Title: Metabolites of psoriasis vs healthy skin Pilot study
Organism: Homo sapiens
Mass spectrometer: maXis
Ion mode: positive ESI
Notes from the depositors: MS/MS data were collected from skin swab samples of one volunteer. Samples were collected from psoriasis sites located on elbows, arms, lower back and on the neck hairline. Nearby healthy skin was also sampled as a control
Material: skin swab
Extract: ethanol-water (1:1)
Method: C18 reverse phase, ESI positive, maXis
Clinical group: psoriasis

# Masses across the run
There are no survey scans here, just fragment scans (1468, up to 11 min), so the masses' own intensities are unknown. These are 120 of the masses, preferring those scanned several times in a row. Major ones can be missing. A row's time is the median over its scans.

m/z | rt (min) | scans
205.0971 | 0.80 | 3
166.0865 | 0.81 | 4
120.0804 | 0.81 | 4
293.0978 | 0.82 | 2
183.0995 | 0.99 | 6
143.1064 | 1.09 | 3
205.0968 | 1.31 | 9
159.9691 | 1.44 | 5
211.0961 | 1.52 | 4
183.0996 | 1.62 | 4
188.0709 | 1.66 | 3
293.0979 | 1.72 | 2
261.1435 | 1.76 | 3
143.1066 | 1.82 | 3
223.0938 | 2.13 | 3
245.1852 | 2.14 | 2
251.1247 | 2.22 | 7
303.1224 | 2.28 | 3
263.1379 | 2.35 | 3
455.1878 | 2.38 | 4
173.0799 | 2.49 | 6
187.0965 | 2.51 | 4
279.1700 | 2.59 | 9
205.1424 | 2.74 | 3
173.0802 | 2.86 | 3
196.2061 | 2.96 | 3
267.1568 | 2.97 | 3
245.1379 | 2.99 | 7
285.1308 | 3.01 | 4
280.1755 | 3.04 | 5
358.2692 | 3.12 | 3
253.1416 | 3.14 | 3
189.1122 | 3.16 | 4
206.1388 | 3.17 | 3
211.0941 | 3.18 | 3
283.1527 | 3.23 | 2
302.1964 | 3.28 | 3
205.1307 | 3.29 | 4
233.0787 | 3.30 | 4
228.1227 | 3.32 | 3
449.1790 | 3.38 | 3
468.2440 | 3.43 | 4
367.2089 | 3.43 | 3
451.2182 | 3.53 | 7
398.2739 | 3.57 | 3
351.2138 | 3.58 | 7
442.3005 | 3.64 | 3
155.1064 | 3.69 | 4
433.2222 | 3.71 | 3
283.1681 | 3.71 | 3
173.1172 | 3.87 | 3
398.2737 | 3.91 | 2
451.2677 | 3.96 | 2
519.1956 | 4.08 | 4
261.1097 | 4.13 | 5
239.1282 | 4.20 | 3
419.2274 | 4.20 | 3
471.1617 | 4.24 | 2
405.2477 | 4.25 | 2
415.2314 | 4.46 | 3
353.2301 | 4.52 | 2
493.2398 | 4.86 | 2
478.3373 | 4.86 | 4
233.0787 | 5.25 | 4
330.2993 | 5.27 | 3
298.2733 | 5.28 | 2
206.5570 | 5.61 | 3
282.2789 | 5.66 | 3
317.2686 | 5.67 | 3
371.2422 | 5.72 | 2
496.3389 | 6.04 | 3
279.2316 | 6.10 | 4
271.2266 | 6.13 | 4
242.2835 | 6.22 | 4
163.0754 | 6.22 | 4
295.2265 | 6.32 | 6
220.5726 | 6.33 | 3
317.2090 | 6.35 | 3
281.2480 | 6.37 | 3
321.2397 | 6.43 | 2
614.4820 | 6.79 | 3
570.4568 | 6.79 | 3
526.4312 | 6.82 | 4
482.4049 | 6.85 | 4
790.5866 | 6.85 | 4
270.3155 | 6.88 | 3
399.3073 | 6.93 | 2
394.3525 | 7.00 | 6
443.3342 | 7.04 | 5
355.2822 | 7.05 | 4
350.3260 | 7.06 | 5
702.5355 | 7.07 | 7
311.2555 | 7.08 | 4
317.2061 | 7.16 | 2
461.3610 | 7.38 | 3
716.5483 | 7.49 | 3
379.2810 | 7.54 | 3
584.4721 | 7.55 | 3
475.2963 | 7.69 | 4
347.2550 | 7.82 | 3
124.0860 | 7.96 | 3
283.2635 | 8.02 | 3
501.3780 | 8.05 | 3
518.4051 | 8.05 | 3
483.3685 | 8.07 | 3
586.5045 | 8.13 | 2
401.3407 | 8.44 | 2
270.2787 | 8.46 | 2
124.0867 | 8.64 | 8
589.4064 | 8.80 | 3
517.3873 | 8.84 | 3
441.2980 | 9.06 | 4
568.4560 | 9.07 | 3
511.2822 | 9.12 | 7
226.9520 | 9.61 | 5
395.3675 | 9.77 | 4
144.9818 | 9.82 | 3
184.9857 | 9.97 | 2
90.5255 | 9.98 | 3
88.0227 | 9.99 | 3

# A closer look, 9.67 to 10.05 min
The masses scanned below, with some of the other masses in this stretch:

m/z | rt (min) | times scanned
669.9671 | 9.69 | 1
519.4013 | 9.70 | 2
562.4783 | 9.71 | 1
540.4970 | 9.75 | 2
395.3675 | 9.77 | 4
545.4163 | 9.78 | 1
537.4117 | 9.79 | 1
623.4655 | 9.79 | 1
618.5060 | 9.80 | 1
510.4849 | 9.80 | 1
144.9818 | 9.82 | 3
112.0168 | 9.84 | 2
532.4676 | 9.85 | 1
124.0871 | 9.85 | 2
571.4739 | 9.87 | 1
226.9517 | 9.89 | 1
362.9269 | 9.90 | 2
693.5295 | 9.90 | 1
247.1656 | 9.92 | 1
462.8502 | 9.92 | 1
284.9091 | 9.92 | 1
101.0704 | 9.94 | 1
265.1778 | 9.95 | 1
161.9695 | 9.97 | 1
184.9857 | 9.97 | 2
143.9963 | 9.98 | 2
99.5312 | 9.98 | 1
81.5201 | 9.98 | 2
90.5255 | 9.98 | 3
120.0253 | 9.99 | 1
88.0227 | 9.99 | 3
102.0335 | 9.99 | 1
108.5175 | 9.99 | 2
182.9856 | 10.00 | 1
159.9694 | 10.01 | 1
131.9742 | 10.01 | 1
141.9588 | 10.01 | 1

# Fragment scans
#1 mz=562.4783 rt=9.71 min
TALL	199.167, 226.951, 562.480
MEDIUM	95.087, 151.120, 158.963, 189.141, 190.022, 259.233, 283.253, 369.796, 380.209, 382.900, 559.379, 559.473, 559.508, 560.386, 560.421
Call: Tentative composition C33H65NNaO4+. This ion alone may not settle the call. Much of the strong signal is not assigned to this ion.

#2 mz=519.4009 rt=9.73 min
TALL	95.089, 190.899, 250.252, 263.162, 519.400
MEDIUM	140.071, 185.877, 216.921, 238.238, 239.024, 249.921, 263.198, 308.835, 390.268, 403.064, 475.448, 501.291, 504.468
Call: By mass alone: 140.071 C7H10NO2+.

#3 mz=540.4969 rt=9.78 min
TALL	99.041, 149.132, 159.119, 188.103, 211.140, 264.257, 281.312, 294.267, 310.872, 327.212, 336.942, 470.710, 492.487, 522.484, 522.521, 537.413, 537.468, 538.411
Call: Tentative composition C33H66NO4+. A better scan would help confirm this. Much of the strong signal is not assigned to this ion.

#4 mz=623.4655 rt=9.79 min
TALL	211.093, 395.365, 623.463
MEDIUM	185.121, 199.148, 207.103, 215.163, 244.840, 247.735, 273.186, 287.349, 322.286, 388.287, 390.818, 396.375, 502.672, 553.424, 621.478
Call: Tentative composition C38H64NaO5+. This ion alone may not settle the call.

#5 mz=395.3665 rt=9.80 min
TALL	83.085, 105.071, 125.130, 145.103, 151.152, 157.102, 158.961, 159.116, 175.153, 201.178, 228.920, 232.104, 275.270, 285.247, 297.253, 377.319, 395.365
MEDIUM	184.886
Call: By mass alone: 159.116 C12H15+, 157.102 C12H13+, 83.085 C6H11+.

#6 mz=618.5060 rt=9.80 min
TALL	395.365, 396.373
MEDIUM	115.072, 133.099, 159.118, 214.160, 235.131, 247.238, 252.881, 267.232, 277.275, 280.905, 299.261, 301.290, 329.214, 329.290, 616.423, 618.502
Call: Unknown.

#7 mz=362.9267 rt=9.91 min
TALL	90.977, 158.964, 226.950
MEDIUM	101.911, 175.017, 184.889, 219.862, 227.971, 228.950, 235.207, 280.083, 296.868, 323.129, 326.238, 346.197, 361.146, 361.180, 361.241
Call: Likely salt cluster ion. A better scan would help confirm this.

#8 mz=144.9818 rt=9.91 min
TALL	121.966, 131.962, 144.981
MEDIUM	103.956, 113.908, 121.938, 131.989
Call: Likely inorganic or metal-containing ion.

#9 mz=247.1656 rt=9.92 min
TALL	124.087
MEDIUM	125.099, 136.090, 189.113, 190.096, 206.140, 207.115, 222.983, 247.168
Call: Tentative composition C11H23N2O4+. A better scan would help confirm this.

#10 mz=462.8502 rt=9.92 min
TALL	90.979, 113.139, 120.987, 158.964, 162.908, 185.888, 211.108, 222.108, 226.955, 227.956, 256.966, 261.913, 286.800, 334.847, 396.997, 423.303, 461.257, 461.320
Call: Likely inorganic or metal-containing ion.

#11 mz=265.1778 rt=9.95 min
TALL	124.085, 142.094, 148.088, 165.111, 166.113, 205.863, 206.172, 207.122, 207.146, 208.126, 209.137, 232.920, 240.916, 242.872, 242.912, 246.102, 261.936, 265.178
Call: Tentative composition C12H21N6O+. This ion alone may not settle the call. Much of the strong signal is not assigned to this ion.

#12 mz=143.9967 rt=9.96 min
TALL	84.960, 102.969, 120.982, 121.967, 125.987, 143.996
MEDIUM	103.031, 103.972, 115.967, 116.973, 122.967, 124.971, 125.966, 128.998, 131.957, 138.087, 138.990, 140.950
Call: Likely inorganic or metal-containing ion.

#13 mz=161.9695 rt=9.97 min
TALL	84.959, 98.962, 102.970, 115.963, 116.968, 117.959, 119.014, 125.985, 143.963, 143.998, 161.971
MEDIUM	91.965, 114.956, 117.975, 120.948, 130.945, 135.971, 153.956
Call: Likely inorganic or metal-containing ion.

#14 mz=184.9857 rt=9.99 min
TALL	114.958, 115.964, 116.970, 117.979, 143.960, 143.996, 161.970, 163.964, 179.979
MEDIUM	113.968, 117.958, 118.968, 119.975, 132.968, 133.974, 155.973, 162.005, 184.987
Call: Likely inorganic or metal-containing ion.

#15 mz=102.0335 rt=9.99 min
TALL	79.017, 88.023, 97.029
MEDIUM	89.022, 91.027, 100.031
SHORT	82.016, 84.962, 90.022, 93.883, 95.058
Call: Unknown.

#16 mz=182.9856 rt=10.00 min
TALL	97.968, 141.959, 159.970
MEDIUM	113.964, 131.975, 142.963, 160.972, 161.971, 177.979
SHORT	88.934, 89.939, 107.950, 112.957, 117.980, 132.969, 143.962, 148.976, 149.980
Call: Likely inorganic or metal-containing ion.

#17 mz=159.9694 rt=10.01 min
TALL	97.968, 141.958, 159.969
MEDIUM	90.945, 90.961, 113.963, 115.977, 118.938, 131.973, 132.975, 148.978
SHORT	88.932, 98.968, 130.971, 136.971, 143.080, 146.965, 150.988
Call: Likely inorganic or metal-containing ion.

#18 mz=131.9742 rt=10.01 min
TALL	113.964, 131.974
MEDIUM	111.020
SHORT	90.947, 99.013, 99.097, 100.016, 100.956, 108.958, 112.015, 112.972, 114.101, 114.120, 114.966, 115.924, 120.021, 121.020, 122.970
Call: Likely inorganic or metal-containing ion.

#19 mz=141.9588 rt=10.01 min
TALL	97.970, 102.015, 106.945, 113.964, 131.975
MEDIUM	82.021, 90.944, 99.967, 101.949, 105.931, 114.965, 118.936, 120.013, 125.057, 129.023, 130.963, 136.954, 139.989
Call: Likely inorganic or metal-containing ion.

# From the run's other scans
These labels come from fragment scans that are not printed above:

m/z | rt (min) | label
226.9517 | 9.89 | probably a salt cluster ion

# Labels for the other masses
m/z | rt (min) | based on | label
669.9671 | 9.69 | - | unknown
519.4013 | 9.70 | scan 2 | unknown
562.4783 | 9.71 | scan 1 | tentatively C33H65NNaO4+ (the spectrum may be mixed)
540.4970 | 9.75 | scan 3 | tentatively C33H66NO4+ (the spectrum may be mixed)
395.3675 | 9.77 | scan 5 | unknown
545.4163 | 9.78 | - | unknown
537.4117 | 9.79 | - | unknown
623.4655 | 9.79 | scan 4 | tentatively C38H64NaO5+
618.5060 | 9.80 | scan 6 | unknown
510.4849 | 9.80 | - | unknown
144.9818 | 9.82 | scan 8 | probably an inorganic or metal-containing ion
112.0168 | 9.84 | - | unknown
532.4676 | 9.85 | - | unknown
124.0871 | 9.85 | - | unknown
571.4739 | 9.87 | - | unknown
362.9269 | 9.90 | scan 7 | probably a salt cluster ion
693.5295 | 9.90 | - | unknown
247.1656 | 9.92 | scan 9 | tentatively C11H23N2O4+
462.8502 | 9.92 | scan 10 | probably an inorganic or metal-containing ion
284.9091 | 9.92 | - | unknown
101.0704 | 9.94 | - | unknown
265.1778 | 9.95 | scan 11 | tentatively C12H21N6O+ (the spectrum may be mixed)
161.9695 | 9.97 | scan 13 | probably an inorganic or metal-containing ion
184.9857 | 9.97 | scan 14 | probably an inorganic or metal-containing ion
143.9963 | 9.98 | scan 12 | probably an inorganic or metal-containing ion
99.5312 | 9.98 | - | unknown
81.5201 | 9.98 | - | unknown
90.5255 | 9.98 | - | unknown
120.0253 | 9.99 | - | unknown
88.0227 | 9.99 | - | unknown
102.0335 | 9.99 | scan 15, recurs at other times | unknown (perhaps background, or a peak's tail)
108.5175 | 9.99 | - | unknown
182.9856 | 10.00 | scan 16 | probably an inorganic or metal-containing ion
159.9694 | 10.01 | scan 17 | probably an inorganic or metal-containing ion
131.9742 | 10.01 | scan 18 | probably an inorganic or metal-containing ion
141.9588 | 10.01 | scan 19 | probably an inorganic or metal-containing ion